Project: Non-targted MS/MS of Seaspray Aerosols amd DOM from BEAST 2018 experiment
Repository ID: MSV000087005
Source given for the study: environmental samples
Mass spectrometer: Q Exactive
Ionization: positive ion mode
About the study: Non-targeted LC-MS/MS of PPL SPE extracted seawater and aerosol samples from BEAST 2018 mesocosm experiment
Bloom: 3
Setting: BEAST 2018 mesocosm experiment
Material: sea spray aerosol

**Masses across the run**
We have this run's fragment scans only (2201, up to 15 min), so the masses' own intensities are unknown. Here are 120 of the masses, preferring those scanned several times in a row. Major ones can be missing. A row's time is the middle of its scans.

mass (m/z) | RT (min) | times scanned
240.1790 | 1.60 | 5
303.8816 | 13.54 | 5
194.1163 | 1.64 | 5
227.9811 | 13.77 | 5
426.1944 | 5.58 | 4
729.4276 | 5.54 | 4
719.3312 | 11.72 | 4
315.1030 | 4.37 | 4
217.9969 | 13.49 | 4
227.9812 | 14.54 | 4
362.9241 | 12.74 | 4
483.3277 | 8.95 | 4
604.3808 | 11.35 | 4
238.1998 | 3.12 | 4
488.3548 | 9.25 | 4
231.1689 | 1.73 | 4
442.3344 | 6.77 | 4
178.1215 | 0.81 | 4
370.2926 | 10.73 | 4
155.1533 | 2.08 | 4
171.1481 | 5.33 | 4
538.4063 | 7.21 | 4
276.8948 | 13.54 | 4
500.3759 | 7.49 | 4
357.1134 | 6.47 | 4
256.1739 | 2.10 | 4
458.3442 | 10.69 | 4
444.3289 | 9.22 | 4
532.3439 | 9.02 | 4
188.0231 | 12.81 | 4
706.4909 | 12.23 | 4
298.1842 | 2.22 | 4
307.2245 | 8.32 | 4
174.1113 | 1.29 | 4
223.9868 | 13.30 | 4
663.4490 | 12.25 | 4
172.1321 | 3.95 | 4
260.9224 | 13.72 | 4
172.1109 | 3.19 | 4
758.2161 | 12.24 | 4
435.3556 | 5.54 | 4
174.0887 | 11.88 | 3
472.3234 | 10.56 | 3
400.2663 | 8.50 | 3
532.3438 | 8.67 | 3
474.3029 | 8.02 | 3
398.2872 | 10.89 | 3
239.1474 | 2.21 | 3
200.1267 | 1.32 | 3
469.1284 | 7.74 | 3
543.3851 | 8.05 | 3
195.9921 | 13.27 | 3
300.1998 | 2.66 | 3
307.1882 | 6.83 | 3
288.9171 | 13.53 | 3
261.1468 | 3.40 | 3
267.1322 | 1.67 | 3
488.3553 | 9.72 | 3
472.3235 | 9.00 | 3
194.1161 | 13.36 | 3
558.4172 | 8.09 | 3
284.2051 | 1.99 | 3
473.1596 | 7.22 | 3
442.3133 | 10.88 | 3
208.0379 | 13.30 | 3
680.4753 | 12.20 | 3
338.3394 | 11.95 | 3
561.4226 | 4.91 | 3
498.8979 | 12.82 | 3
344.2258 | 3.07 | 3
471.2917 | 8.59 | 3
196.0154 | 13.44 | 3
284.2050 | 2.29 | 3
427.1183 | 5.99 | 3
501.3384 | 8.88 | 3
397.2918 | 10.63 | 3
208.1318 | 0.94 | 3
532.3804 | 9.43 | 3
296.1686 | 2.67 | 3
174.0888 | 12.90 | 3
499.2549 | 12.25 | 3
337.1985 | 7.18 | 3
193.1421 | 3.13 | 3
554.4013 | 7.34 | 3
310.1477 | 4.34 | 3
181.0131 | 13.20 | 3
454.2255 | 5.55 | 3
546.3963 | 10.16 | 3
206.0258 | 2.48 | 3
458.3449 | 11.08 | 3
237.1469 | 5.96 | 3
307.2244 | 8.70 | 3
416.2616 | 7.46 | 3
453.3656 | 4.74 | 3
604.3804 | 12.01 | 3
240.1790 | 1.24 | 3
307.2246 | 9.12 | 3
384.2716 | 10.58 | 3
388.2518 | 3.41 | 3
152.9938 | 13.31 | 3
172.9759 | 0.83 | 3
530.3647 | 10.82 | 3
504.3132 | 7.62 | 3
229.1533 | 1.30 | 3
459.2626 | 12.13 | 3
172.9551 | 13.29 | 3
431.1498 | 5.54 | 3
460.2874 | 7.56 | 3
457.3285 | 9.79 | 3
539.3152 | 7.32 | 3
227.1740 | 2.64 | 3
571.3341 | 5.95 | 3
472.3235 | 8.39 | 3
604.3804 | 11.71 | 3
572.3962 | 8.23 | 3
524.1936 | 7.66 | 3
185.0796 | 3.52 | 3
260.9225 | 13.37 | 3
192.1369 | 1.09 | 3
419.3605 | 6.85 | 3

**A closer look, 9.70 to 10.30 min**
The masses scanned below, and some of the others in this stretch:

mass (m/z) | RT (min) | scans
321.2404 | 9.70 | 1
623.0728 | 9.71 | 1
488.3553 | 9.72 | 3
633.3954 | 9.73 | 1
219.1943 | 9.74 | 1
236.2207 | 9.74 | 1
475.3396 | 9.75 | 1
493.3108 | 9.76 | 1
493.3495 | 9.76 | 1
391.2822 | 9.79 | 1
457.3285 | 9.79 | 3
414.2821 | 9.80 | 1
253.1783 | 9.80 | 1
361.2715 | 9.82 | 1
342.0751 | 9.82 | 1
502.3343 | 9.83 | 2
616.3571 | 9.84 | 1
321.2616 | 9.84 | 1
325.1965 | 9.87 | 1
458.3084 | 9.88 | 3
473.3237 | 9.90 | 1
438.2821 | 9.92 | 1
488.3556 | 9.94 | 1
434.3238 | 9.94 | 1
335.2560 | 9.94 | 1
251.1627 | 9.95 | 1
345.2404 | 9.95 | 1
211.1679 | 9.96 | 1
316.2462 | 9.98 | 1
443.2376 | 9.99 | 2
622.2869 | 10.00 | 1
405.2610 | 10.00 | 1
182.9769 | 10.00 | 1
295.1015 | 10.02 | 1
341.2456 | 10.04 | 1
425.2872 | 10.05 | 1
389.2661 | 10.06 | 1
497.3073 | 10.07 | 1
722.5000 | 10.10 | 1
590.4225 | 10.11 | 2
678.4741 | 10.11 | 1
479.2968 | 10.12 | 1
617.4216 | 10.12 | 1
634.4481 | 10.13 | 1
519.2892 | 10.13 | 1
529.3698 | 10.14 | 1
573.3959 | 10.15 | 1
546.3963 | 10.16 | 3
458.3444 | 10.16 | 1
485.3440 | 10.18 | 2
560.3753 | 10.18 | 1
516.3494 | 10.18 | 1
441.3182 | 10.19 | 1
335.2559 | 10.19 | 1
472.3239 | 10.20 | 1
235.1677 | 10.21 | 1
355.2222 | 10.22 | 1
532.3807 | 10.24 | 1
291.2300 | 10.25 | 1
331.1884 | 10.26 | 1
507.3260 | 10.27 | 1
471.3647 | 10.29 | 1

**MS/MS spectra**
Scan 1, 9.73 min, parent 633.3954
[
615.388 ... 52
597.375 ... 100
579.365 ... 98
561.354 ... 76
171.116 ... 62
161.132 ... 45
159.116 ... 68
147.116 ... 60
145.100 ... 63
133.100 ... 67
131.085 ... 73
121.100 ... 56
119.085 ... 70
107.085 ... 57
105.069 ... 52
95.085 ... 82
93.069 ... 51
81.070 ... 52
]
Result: Best ion formula, uncertain: C36H57O9+. Confidence 0.83.
Peak assignments: 81.070 C6H9+ | 93.069 C7H9+ | 95.085 C7H11+ | 105.069 C8H9+ | 107.085 C8H11+ | 119.085 C9H11+ | 121.100 C9H13+ | 131.085 C10H11+ | 133.100 C10H13+ | 145.100 C11H13+ | 147.116 C11H15+ | 159.116 C12H15+ | 161.132 C12H17+ | 171.116 C13H15+ | 561.354 C36H49O5+ | 579.365 C36H51O6+ loss of 3 H2O | 597.375 C36H53O7+ loss of 2 H2O

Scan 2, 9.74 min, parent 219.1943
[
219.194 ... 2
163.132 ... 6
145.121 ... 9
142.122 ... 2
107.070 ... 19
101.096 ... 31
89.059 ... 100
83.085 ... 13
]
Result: Composition C12H27O3+; not identified further. Confidence 1.00. Likely class: Organooxygen compounds.
Peak assignments: 83.085 C6H11+ | 101.096 C6H13O+ loss of C6H14O2 | 107.070 C4H11O3+ loss of C8H16 | 145.121 C8H17O2+ loss of C4H10O | 163.132 C8H19O3+ loss of C4H8 | 219.194 C12H27O3+ (precursor)

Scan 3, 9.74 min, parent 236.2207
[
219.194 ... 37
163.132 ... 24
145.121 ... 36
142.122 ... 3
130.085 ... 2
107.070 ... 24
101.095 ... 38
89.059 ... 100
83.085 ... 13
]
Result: [M+NH4]+ of C12H26O3, probably 1-[2-(2-butoxyethoxy)ethoxy]butane, CCCCOCCOCCOCCCC. Confidence 0.80. Likely class: Organooxygen compounds.
Structure candidates for C12H26O3 [M+NH4]+, most likely first: 0.80 1-[2-(2-butoxyethoxy)ethoxy]butane, CCCCOCCOCCOCCCC | 0.20 none of these
Peak assignments: 83.085 C6H11+ | 101.095 C6H13O+ | 107.070 C4H11O3+ loss of C8H19N | 163.132 C8H19O3+ loss of C4H11N | 219.194 C12H27O3+ loss of NH3

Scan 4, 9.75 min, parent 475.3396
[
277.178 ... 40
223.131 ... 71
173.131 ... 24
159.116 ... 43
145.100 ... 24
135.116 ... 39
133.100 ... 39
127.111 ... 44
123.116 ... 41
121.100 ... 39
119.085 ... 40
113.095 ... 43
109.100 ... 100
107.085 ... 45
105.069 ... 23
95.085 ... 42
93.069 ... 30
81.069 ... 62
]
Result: Composition C29H47O5+; not identified further. Confidence 0.98.
Peak assignments: 81.069 C6H9+ | 93.069 C7H9+ | 95.085 C7H11+ | 105.069 C8H9+ | 107.085 C8H11+ | 109.100 C8H13+ | 113.095 C7H13O+ | 119.085 C9H11+ | 121.100 C9H13+ | 123.116 C9H15+ | 127.111 C8H15O+ | 133.100 C10H13+ | 135.116 C10H15+ | 145.100 C11H13+ | 159.116 C12H15+ | 173.131 C13H17+ | 223.131 C13H19O3+ | 277.178 C17H25O3+ loss of C12H22O2

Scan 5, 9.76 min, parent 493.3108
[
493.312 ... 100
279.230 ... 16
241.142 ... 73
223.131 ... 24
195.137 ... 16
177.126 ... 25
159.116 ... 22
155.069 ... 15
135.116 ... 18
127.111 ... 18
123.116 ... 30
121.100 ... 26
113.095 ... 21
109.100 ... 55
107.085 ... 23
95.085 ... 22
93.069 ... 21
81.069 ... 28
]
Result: Ion C26H46NaO7+, likely [M+Na]+ of C26H46O7; structure open. This ion alone may not settle the call. Confidence 0.86.
Peak assignments: 81.069 C6H9+ | 93.069 C7H9+ | 95.085 C7H11+ | 107.085 C8H11+ | 109.100 C8H13+ | 113.095 C7H13O+ | 121.100 C9H13+ | 123.116 C9H15+ | 127.111 C8H15O+ | 135.116 C10H15+ | 155.069 C8H11O3+ | 159.116 C12H15+ | 177.126 C12H17O+ | 195.137 C12H19O2+ | 223.131 C13H19O3+ | 241.142 C13H21O4+ | 279.230 C18H31O2+ | 493.312 C26H46NaO7+ (precursor)

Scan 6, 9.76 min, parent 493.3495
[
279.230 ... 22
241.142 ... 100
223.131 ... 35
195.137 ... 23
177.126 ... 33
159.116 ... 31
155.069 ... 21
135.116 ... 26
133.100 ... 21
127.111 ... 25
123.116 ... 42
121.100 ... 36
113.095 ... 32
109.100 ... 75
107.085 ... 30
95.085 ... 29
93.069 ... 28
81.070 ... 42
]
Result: Composition C29H49O6+; not identified further. Confidence 1.00.
Peak assignments: 81.070 C6H9+ | 93.069 C7H9+ | 95.085 C7H11+ | 107.085 C8H11+ | 109.100 C8H13+ | 113.095 C7H13O+ | 121.100 C9H13+ | 123.116 C9H15+ | 127.111 C8H15O+ | 133.100 C10H13+ | 135.116 C10H15+ | 155.069 C8H11O3+ | 159.116 C12H15+ | 177.126 C12H17O+ | 195.137 C12H19O2+ | 223.131 C13H19O3+ | 241.142 C13H21O4+ | 279.230 C18H31O2+

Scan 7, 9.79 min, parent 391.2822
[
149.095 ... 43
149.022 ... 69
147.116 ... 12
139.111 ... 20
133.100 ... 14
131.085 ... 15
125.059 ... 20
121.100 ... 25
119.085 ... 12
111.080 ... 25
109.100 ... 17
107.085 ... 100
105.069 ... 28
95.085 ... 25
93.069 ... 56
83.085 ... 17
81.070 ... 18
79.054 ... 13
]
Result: Ion C24H39O4+, likely [M+H]+ of C24H38O4; structure open. Confidence 0.79.
Structure candidates for C24H38O4 [M+H]+, most likely first: 0.12 Apocholic acid, CC(CCC(=O)O)C1CCC2=C3CCC4CC(O)CCC4(C)C3CC(O)C21C | 0.04 CCC(C)=CC=CC=CCCC(C)C(=O)C(OC)C(O)C(C)=CC(C)C(C)=O | 0.04 bis[(2E)-3,7-dimethylocta-2,6-dienyl] butanedioate, CC(C)=CCCC(C)=CCOC(=O)CCC(=O)OCC=C(C)CCC=C(C)C | 0.80 none of these
Peak assignments: 79.054 C6H7+ | 81.070 C6H9+ | 83.085 C6H11+ | 93.069 C7H9+ | 95.085 C7H11+ | 105.069 C8H9+ | 107.085 C8H11+ | 109.100 C8H13+ | 111.080 C7H11O+ | 119.085 C9H11+ | 121.100 C9H13+ | 125.059 C7H9O2+ | 131.085 C10H11+ | 133.100 C10H13+ | 139.111 C9H15O+ | 147.116 C11H15+ | 149.022 C8H5O3+ | 149.095 C10H13O+

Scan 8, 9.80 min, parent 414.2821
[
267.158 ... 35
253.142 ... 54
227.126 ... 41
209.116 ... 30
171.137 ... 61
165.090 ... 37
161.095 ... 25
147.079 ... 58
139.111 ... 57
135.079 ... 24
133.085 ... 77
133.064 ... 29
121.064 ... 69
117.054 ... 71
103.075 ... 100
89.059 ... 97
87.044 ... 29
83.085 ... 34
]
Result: Ion C22H40NO6+, likely [M+NH4]+ of C22H36O6; structure open. Confidence 0.97.
Peak assignments: 83.085 C6H11+ | 87.044 C4H7O2+ | 103.075 C5H11O2+ | 117.054 C5H9O3+ | 121.064 C8H9O+ | 133.064 C9H9O+ | 135.079 C9H11O+ | 139.111 C9H15O+ | 147.079 C10H11O+ | 161.095 C11H13O+ | 165.090 C10H13O2+ | 171.137 C10H19O2+ | 209.116 C12H17O3+ | 227.126 C12H19O4+ loss of C10H21NO2 | 253.142 C14H21O4+ loss of C8H19NO2 | 267.158 C15H23O4+ loss of C7H17NO2

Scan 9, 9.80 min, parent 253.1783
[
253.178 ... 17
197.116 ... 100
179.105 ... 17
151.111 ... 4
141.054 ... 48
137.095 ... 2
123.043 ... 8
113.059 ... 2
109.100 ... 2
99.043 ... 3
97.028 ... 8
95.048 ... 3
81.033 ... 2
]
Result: Ion C15H25O3+, likely [M+H]+ of C15H24O3; structure open. Confidence 0.94.
Structure candidates for C15H24O3 [M+H]+, most likely first: 0.09 5,7-ditert-butyl-8-oxabicyclo[3.2.1]octane-3,6-dione, CC(C)(C)C1C(=O)C2(C(C)(C)C)CC(=O)CC1O2 | 0.04 CC(C)(C)CC(=O)C=CC=CC(=O)OC(C)(C)C (in silico) | 0.87 none of these
Peak assignments: 97.028 C5H5O2+ loss of C10H20O | 123.043 C7H7O2+ loss of C8H18O | 141.054 C7H9O3+ loss of C8H16 | 179.105 C11H15O2+ loss of C4H10O | 197.116 C11H17O3+ loss of C4H8 | 253.178 C15H25O3+ (precursor)

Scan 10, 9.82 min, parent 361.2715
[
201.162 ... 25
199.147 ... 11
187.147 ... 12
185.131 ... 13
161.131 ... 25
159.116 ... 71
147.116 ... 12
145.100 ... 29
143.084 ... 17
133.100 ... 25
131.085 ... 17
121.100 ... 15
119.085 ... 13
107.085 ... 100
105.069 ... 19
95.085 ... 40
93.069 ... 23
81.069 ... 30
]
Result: Ion C23H37O3+, likely [M+H]+ of C23H36O3; structure open. Confidence 0.78.
Peak assignments: 81.069 C6H9+ | 93.069 C7H9+ | 95.085 C7H11+ | 105.069 C8H9+ | 107.085 C8H11+ | 119.085 C9H11+ | 121.100 C9H13+ | 131.085 C10H11+ | 133.100 C10H13+ | 143.084 C11H11+ | 145.100 C11H13+ | 147.116 C11H15+ | 159.116 C12H15+ | 161.131 C12H17+ | 185.131 C14H17+ loss of C9H20O3 | 187.147 C14H19+ loss of C9H18O3 | 199.147 C15H19+ loss of C8H18O3 | 201.162 C15H21+ loss of C8H16O3

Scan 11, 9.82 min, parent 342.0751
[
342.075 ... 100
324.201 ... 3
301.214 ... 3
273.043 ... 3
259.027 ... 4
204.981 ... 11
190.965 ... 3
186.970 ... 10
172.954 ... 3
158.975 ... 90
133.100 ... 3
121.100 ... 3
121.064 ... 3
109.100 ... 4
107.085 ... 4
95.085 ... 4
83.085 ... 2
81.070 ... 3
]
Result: C15H17Cl2N3O2, [M+H]+: Propiconazole or an isomer (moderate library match). CCCC1COC(Cn2cncn2)(c2ccc(Cl)cc2Cl)O1. (Benzene and substituted derivatives).
Peak assignments: 158.975 C7H5Cl2+ loss of C8H13N3O2 | 172.954 C7H3Cl2O+ loss of C8H15N3O | 186.970 C8H5Cl2O+ loss of C7H13N3O | 190.965 C7H5Cl2O2+ loss of C8H13N3 | 204.981 C8H7Cl2O2+ loss of C7H11N3 | 259.027 C12H13Cl2O2+ loss of C3H5N3 | 273.043 C13H15Cl2O2+ loss of C2H3N3 | 342.075 C15H18Cl2N3O2+ (precursor)

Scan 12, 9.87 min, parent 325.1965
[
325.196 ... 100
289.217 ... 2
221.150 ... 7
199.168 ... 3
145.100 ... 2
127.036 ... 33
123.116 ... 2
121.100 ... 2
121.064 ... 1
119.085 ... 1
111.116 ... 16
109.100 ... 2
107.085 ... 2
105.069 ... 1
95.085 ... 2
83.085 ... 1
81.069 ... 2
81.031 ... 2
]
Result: Ion C16H30NaO5+, likely [M+Na]+ of C16H30O5; structure open. Confidence 0.97.
Peak assignments: 81.031 C3H6NaO+ | 81.069 C6H9+ | 83.085 C6H11+ | 95.085 C7H11+ | 105.069 C8H9+ | 107.085 C8H11+ | 109.100 C8H13+ | 111.116 C8H15+ | 119.085 C9H11+ | 121.064 C8H9O+ | 121.100 C9H13+ | 123.116 C9H15+ | 127.036 C4H8NaO3+ loss of C12H22O2 | 145.100 C11H13+ | 199.168 C12H23O2+ loss of C4H7NaO3 | 221.150 C12H22NaO2+ loss of C4H8O3 | 325.196 C16H30NaO5+ (precursor)

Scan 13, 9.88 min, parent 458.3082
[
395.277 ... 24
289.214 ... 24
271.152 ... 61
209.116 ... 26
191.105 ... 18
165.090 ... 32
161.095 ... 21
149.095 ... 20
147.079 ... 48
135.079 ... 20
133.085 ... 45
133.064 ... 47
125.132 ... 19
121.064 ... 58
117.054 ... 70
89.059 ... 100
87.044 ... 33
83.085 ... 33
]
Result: Ion C24H44NO7+, likely [M+NH4]+ of C24H40O7; structure open. A better scan would help confirm this. Confidence 0.89.
Peak assignments: 83.085 C6H11+ | 87.044 C4H7O2+ | 117.054 C5H9O3+ | 121.064 C8H9O+ | 125.132 C9H17+ | 133.064 C9H9O+ | 135.079 C9H11O+ | 147.079 C10H11O+ | 149.095 C10H13O+ | 161.095 C11H13O+ | 165.090 C10H13O2+ | 191.105 C12H15O2+ | 209.116 C12H17O3+ | 271.152 C14H23O5+ loss of C10H21NO2 | 395.277 C23H39O5+ loss of CH5NO2

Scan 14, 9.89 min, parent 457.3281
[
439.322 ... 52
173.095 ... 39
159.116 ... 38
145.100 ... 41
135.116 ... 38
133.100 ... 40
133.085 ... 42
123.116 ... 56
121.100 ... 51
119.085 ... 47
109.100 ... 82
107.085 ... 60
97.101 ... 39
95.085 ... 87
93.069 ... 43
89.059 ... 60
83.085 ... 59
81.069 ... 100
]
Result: Ion C29H45O4+, likely [M+H]+ of C29H44O4; structure open. Confidence 0.83. Likely class: Steroids and steroid derivatives.
Peak assignments: 81.069 C6H9+ | 83.085 C6H11+ | 93.069 C7H9+ | 95.085 C7H11+ | 97.101 C7H13+ | 107.085 C8H11+ | 109.100 C8H13+ | 119.085 C9H11+ | 121.100 C9H13+ | 123.116 C9H15+ | 133.100 C10H13+ | 135.116 C10H15+ | 145.100 C11H13+ | 159.116 C12H15+ | 173.095 C12H13O+

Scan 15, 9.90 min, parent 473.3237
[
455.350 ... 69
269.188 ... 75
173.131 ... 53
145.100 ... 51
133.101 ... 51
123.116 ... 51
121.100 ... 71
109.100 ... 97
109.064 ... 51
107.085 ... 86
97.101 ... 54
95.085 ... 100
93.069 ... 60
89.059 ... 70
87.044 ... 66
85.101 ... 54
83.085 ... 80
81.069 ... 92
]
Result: Best ion formula, uncertain: C29H45O5+. Confidence 0.83.
Peak assignments: 81.069 C6H9+ | 83.085 C6H11+ | 85.101 C6H13+ | 87.044 C4H7O2+ | 93.069 C7H9+ | 95.085 C7H11+ | 97.101 C7H13+ | 107.085 C8H11+ | 109.064 C7H9O+ | 109.100 C8H13+ | 121.100 C9H13+ | 123.116 C9H15+ | 133.101 C10H13+ | 145.100 C11H13+ | 173.131 C13H17+ | 269.188 C19H25O+

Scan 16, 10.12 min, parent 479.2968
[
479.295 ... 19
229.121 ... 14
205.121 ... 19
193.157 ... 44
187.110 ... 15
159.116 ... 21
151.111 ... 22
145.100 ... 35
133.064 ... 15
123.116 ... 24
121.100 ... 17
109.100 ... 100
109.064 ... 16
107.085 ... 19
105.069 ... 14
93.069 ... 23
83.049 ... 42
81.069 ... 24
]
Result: Composition C27H43O7+; not identified further. Confidence 1.00.
Peak assignments: 81.069 C6H9+ | 83.049 C5H7O+ | 93.069 C7H9+ | 105.069 C8H9+ | 107.085 C8H11+ | 109.064 C7H9O+ | 109.100 C8H13+ | 121.100 C9H13+ | 123.116 C9H15+ | 133.064 C9H9O+ | 145.100 C11H13+ | 151.111 C10H15O+ | 159.116 C12H15+ | 187.110 C13H15O+ | 193.157 C13H21O+ | 205.121 C13H17O2+ | 229.121 C15H17O2+ | 479.295 C27H43O7+ (precursor)

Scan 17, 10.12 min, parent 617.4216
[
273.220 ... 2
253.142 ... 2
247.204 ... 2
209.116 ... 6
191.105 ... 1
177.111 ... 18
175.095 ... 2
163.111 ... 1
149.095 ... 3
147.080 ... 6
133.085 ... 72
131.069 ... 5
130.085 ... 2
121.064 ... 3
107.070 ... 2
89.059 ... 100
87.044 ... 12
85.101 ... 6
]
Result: [M+H]+ of C33H60O10, probably Nonoxynol-9, CCCCCCCCCc1ccc(OCCOCCOCCOCCOCCOCCOCCOCCOCCO)cc1. Confidence 0.71. Likely class: Phenol ethers.
Structure candidates for C33H60O10 [M+H]+, most likely first: 0.71 Nonoxynol-9, CCCCCCCCCc1ccc(OCCOCCOCCOCCOCCOCCOCCOCCOCCO)cc1 | 0.04 CCC(C)CC(C)(CC)c1ccc(OCCOCCOCCOCCOCCOCCOCCOCCOCCO)cc1 | 0.25 none of these
Peak assignments: 85.101 C6H13+ | 87.044 C4H7O2+ | 89.059 C4H9O2+ | 131.069 C6H11O3+ | 133.085 C6H13O3+ | 147.080 C10H11O+ | 177.111 C8H17O4+ | 209.116 C12H17O3+

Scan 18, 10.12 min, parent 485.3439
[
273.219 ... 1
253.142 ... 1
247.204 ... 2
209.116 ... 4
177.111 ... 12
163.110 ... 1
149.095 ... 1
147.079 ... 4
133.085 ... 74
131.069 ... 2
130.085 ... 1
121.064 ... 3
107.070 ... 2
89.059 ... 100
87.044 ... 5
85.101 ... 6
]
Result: Composition C27H49O7+; not identified further. Confidence 0.93.
Peak assignments: 85.101 C6H13+ | 87.044 C4H7O2+ | 147.079 C10H11O+ | 209.116 C12H17O3+

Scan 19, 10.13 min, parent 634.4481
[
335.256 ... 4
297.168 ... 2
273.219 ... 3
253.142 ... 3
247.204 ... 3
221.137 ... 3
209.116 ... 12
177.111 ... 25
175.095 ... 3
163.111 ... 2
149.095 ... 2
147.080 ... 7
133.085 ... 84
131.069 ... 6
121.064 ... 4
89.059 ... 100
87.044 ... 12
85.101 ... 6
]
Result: Appears at about the same time as scan 17, and together they fit one molecule, C33H60O10, as [M+H]+ there and [M+NH4]+ here. Tentative: Nonoxynol-9 (C33H60O10, [M+NH4]+), CCCCCCCCCc1ccc(OCCOCCOCCOCCOCCOCCOCCOCCOCCO)cc1, or a close isomer. Compound class: Benzenoids / Phenol ethers.
Peak assignments: 85.101 C6H13+ | 87.044 C4H7O2+ | 89.059 C4H9O2+ | 121.064 C8H9O+ | 131.069 C6H11O3+ | 133.085 C6H13O3+ | 147.080 C10H11O+ | 149.095 C10H13O+ | 163.111 C11H15O+ | 175.095 C8H15O4+ | 177.111 C8H17O4+ | 209.116 C12H17O3+ | 221.137 C10H21O5+ | 247.204 C17H27O+ | 273.219 C19H29O+ | 335.256 C21H35O3+

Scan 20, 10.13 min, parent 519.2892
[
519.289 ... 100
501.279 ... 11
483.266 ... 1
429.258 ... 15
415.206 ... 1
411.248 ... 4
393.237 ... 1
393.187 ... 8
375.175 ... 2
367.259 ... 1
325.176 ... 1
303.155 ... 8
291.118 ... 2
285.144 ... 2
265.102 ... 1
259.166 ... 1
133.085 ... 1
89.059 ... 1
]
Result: Ion C27H44NaO8+, likely [M+Na]+ of C27H44O8; structure open. Confidence 0.98.
Peak assignments: 259.166 C15H24NaO2+ | 265.102 C12H18NaO5+ | 285.144 C16H22NaO3+ | 291.118 C14H20NaO5+ | 303.155 C16H24NaO4+ | 325.176 C19H26NaO3+ loss of C8H18O5 | 367.259 C23H36NaO2+ loss of C4H8O6 | 375.175 C19H28NaO6+ loss of C8H16O2 | 411.248 C24H36NaO4+ loss of C3H8O4 | 415.206 C22H32NaO6+ loss of C5H12O2 | 429.258 C24H38NaO5+ loss of C3H6O3 | 501.279 C27H42NaO7+ loss of H2O | 519.289 C27H44NaO8+ (precursor)

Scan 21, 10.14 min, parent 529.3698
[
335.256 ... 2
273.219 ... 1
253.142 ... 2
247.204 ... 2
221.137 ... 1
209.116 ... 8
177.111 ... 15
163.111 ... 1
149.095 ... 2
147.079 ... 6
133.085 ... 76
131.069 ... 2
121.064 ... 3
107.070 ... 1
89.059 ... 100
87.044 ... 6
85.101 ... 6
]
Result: Composition C29H53O8+; not identified further. Confidence 0.94.
Peak assignments: 85.101 C6H13+ | 87.044 C4H7O2+ | 147.079 C10H11O+ | 209.116 C12H17O3+

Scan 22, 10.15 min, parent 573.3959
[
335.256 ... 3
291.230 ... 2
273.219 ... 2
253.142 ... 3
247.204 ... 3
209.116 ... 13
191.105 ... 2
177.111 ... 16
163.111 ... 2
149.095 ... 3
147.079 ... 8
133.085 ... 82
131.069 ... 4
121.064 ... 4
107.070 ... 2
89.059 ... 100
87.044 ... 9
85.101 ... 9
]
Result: [M+H]+ of C31H56O9; a weak lead is CCCCCCCCCc1ccc(OCCOCCOCCOCCOCCOCCOCCOCCO)cc1 or something close to it. Confidence 0.52. Likely class: Phenol ethers.
Structure candidates for C31H56O9 [M+H]+, most likely first: 0.25 CCCCCCCCCc1ccc(OCCOCCOCCOCCOCCOCCOCCOCCO)cc1 | 0.06 CCCCCCC(C)(C)c1ccc(OCCOCCOCCOCCOCCOCCOCCOCCO)cc1 | 0.03 CCC(C)CCC(CC)c1ccc(OCCOCCOCCOCCOCCOCCOCCOCCO)cc1 | 0.66 none of these
Peak assignments: 85.101 C6H13+ | 87.044 C4H7O2+ | 121.064 C8H9O+ | 147.079 C10H11O+ | 209.116 C12H17O3+

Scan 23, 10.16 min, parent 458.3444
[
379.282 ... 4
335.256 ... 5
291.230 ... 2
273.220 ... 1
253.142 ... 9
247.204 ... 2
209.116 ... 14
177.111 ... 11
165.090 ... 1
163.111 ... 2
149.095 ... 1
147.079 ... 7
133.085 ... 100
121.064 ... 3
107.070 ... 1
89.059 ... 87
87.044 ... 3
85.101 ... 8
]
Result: [M+NH4]+ of C25H44O6; a weak lead is CCCCCCCCCc1ccc(OCCOCCOCCOCCOCCO)cc1 or something close to it. Confidence 0.52.
Structure candidates for C25H44O6 [M+NH4]+, most likely first: 0.34 CCCCCCCCCc1ccc(OCCOCCOCCOCCOCCO)cc1 | 0.27 CCCCCCC(C)(C)c1ccc(OCCOCCOCCOCCOCCO)cc1 | 0.39 none of these
Peak assignments: 85.101 C6H13+ | 147.079 C10H11O+ | 209.116 C12H17O3+ | 379.282 C23H39O4+

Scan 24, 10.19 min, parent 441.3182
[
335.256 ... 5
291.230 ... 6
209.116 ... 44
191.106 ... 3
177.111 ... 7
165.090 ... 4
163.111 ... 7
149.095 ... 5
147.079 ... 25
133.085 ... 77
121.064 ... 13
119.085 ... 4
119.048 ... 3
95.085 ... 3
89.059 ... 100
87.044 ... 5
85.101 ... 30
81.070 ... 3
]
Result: Elutes with scan 23, and the two masses fit one molecule, C25H44O6, as [M+NH4]+ there and [M+H]+ here. So this ion is probably C25H45O6+.
Structure candidates for C25H44O6 [M+H]+, most likely first: 0.47 CCCCCCCCCc1ccc(OCCOCCOCCOCCOCCO)cc1 | 0.04 CCCCCCCCCc1ccccc1OCCOCCOCCOCCOCCO | 0.49 none of these
Peak assignments: 85.101 C6H13+ | 87.044 C4H7O2+ | 121.064 C8H9O+ | 147.079 C10H11O+ | 149.095 C10H13O+ | 163.111 C11H15O+ | 209.116 C12H17O3+ | 291.230 C19H31O2+ loss of C6H14O4 | 335.256 C21H35O3+ loss of C4H10O3

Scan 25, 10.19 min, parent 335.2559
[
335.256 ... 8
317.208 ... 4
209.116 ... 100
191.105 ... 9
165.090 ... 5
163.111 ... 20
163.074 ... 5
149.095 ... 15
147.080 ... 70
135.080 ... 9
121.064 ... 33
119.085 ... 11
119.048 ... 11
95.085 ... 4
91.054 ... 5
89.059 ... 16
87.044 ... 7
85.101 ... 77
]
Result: Composition C21H35O3+; not identified further. Confidence 0.93.
Peak assignments: 85.101 C6H13+ | 87.044 C4H7O2+ | 91.054 C7H7+ | 119.048 C8H7O+ | 119.085 C9H11+ | 121.064 C8H9O+ | 135.080 C9H11O+ | 147.080 C10H11O+ loss of C11H24O2 | 149.095 C10H13O+ loss of C11H22O2 | 163.074 C10H11O2+ loss of C11H24O | 163.111 C11H15O+ loss of C10H20O2 | 165.090 C10H13O2+ loss of C11H22O | 191.105 C12H15O2+ loss of C9H20O | 209.116 C12H17O3+ loss of C9H18 | 335.256 C21H35O3+ (precursor)

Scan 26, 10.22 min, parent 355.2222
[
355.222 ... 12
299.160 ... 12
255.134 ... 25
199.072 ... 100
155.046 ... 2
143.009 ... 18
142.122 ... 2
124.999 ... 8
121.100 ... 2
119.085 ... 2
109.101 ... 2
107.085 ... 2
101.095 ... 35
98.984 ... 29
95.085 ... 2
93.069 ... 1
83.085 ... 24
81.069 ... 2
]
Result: Ion C16H36O6P+, likely [M+H]+ of C16H35O6P; structure open. Confidence 0.98. Likely class: Organic phosphoric acids and derivatives.
Structure candidates for C16H35O6P [M+H]+, most likely first: 0.22 CCCCOCCOP(=O)(OCCCC)OCCOCCCC (in silico) | 0.78 none of these
Peak assignments: 83.085 C6H11+ | 98.984 H4O4P+ | 101.095 C6H13O+ | 124.999 C2H6O4P+ | 143.009 C2H8O5P+ | 199.072 C6H16O5P+ loss of C10H20O | 255.134 C10H24O5P+ loss of C6H12O | 299.160 C12H28O6P+ loss of C4H8 | 355.222 C16H36O6P+ (precursor)

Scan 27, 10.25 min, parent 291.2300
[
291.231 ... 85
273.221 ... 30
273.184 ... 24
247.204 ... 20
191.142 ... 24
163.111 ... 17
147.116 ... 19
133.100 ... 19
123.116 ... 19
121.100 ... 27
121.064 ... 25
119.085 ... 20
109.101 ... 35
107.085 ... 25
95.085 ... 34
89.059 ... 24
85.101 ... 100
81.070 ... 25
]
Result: Composition C19H31O2+; not identified further. Confidence 1.00.
Peak assignments: 81.070 C6H9+ | 85.101 C6H13+ | 95.085 C7H11+ loss of C12H20O2 | 107.085 C8H11+ loss of C11H20O2 | 109.101 C8H13+ loss of C11H18O2 | 119.085 C9H11+ loss of C10H20O2 | 121.064 C8H9O+ loss of C11H22O | 121.100 C9H13+ loss of C10H18O2 | 123.116 C9H15+ loss of C10H16O2 | 133.100 C10H13+ loss of C9H18O2 | 147.116 C11H15+ loss of C8H16O2 | 163.111 C11H15O+ loss of C8H16O | 191.142 C13H19O+ loss of C6H12O | 247.204 C17H27O+ loss of C2H4O | 273.221 C19H29O+ loss of H2O | 291.231 C19H31O2+ (precursor)

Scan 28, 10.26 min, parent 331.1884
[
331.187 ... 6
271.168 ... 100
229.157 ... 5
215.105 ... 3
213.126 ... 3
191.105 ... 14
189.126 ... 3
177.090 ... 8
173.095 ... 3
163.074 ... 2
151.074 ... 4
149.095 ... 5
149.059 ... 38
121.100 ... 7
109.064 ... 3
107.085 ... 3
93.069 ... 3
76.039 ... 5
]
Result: Composition C20H27O4+; not identified further. Confidence 1.00.
Peak assignments: 121.100 C9H13+ | 149.059 C9H9O2+ loss of C11H18O2 | 149.095 C10H13O+ loss of C10H14O3 | 177.090 C11H13O2+ loss of C9H14O2 | 191.105 C12H15O2+ loss of C8H12O2 | 229.157 C16H21O+ loss of C4H6O3 | 271.168 C18H23O2+ loss of C2H4O2 | 331.187 C20H27O4+ (precursor)

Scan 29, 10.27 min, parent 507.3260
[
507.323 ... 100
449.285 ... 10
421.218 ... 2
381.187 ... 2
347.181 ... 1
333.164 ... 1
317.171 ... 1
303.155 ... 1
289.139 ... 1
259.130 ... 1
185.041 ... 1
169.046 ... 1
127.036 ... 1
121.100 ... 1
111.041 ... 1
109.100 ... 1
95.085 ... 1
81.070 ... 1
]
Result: Best ion formula, uncertain: C27H48NaO7+. Confidence 0.59.
Peak assignments: 81.070 C6H9+ | 95.085 C7H11+ | 109.100 C8H13+ | 111.041 C4H8NaO2+ | 121.100 C9H13+ | 127.036 C4H8NaO3+ | 169.046 C6H10NaO4+ | 185.041 C6H10NaO5+ | 259.130 C16H19O3+ | 289.139 C15H22NaO4+ | 303.155 C16H24NaO4+ | 317.171 C17H26NaO4+ loss of C10H22O3 | 333.164 C17H26NaO5+ loss of C10H22O2 | 347.181 C18H28NaO5+ loss of C9H20O2 | 381.187 C18H30NaO7+ loss of C9H18 | 421.218 C21H34NaO7+ loss of C6H14 | 449.285 C24H42NaO6+ loss of C3H6O | 507.323 C27H48NaO7+ (precursor)

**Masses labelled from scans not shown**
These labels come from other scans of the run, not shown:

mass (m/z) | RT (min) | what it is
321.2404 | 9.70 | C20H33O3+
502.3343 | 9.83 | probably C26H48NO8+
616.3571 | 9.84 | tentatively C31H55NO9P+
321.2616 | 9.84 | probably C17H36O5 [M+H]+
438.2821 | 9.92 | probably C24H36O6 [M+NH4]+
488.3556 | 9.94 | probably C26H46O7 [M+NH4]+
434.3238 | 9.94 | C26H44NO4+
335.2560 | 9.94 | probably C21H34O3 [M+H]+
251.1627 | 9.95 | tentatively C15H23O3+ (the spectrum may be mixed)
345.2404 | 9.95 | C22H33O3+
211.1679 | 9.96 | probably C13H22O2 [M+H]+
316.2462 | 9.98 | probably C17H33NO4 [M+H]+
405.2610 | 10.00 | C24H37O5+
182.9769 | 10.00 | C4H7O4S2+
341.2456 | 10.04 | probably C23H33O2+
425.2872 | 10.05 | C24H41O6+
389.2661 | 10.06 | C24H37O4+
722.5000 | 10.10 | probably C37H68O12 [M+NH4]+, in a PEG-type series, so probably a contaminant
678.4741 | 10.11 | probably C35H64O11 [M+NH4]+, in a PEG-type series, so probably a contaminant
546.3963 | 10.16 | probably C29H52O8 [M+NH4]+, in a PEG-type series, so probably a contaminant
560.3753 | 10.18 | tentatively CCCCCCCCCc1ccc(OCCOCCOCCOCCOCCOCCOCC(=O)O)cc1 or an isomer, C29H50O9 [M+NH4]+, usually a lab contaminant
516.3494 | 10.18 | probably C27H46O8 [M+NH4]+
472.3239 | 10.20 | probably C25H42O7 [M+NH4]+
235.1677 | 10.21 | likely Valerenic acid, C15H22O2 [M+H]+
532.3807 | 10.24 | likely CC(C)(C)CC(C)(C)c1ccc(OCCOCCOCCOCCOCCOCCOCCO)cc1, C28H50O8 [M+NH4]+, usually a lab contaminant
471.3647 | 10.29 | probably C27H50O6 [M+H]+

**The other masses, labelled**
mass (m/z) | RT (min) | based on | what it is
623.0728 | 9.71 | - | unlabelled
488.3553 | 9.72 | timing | probably [M+NH4]+ of the molecule that gives 493.3108 (C26H46O7)
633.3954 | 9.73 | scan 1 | tentatively C36H57O9+
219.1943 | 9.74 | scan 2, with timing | probably [M+H]+ of the molecule that gives 236.2207 (likely 1-[2-(2-butoxyethoxy)ethoxy]butane), usually a lab contaminant
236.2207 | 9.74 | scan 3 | likely 1-[2-(2-butoxyethoxy)ethoxy]butane, C12H26O3 [M+NH4]+, usually a lab contaminant
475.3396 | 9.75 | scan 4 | C29H47O5+
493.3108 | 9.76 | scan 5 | probably C26H46O7 [M+Na]+
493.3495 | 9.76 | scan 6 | C29H49O6+
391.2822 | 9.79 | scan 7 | probably C24H38O4 [M+H]+
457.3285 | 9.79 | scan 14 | probably C29H44O4 [M+H]+
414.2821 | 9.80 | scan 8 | probably C22H36O6 [M+NH4]+
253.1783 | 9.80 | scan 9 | probably C15H24O3 [M+H]+
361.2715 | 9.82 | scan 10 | probably C23H36O3 [M+H]+
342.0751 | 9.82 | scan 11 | tentatively Propiconazole or an isomer, C15H17Cl2N3O2 [M+H]+
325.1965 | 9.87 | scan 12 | probably C16H30O5 [M+Na]+
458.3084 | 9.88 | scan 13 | probably C24H40O7 [M+NH4]+
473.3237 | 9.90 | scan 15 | tentatively C29H45O5+
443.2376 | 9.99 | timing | probably [M+Na]+ of the molecule that gives 438.2821 (C24H36O6)
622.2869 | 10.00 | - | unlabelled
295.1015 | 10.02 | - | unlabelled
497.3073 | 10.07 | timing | probably [M+H]+ of the molecule that gives 519.2892 (C27H44O8)
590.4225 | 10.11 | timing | probably [M+NH4]+ of the molecule that gives 573.3959 (tentatively CCCCCCCCCc1ccc(OCCOCCOCCOCCOCCOCCOCCOCCO)cc1 or an isomer), usually a lab contaminant
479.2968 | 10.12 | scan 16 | C27H43O7+
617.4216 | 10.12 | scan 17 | likely Nonoxynol-9, C33H60O10 [M+H]+, usually a lab contaminant
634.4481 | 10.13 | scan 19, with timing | probably [M+NH4]+ of the molecule that gives 617.4216 (likely Nonoxynol-9), usually a lab contaminant
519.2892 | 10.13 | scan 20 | probably C27H44O8 [M+Na]+
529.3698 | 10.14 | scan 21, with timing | probably [M+H]+ of the molecule that gives 546.3963 (C29H52O8), in a PEG-type series, so probably a contaminant
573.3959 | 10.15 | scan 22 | tentatively CCCCCCCCCc1ccc(OCCOCCOCCOCCOCCOCCOCCOCCO)cc1 or an isomer, C31H56O9 [M+H]+, usually a lab contaminant
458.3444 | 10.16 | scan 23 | tentatively CCCCCCCCCc1ccc(OCCOCCOCCOCCOCCO)cc1 or an isomer, C25H44O6 [M+NH4]+, usually a lab contaminant
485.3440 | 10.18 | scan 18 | C27H49O7+, in a PEG-type series, so probably a contaminant
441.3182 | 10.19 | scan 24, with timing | probably [M+H]+ of the molecule that gives 458.3444 (tentatively CCCCCCCCCc1ccc(OCCOCCOCCOCCOCCO)cc1 or an isomer), usually a lab contaminant
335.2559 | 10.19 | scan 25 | C21H35O3+
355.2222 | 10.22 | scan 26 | probably C16H35O6P [M+H]+
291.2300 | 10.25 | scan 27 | C19H31O2+
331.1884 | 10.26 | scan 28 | C20H27O4+
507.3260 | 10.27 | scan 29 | tentatively C27H48NaO7+

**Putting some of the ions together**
- At 9.74 min, 2 masses probably come from one molecule, likely 1-[2-(2-butoxyethoxy)ethoxy]butane (C12H26O3), usually a lab contaminant: 236.2207 [M+NH4]+ and 219.1943 [M+H]+.
- At 9.76 min, 2 masses probably come from one molecule, C26H46O7: 493.3108 [M+Na]+ and 488.3553 [M+NH4]+.
- At 9.92 min, 2 masses probably come from one molecule, C24H36O6: 438.2821 [M+NH4]+ and 443.2376 [M+Na]+.
- At 10.12 min, 2 masses probably come from one molecule, likely Nonoxynol-9 (C33H60O10), usually a lab contaminant: 617.4216 [M+H]+ and 634.4481 [M+NH4]+.
- At 10.13 min, 2 masses probably come from one molecule, C27H44O8: 519.2892 [M+Na]+ and 497.3073 [M+H]+.
- At 10.15 min, 2 masses probably come from one molecule, tentatively CCCCCCCCCc1ccc(OCCOCCOCCOCCOCCOCCOCCOCCO)cc1 or an isomer (C31H56O9), usually a lab contaminant: 573.3959 [M+H]+ and 590.4225 [M+NH4]+.
- At 10.16 min, 2 masses probably come from one molecule, C29H52O8, in a PEG-type series, so probably a contaminant: 546.3963 [M+NH4]+ and 529.3698 [M+H]+.
- At 10.16 min, 2 masses probably come from one molecule, tentatively CCCCCCCCCc1ccc(OCCOCCOCCOCCOCCO)cc1 or an isomer (C25H44O6), usually a lab contaminant: 458.3444 [M+NH4]+ and 441.3182 [M+H]+.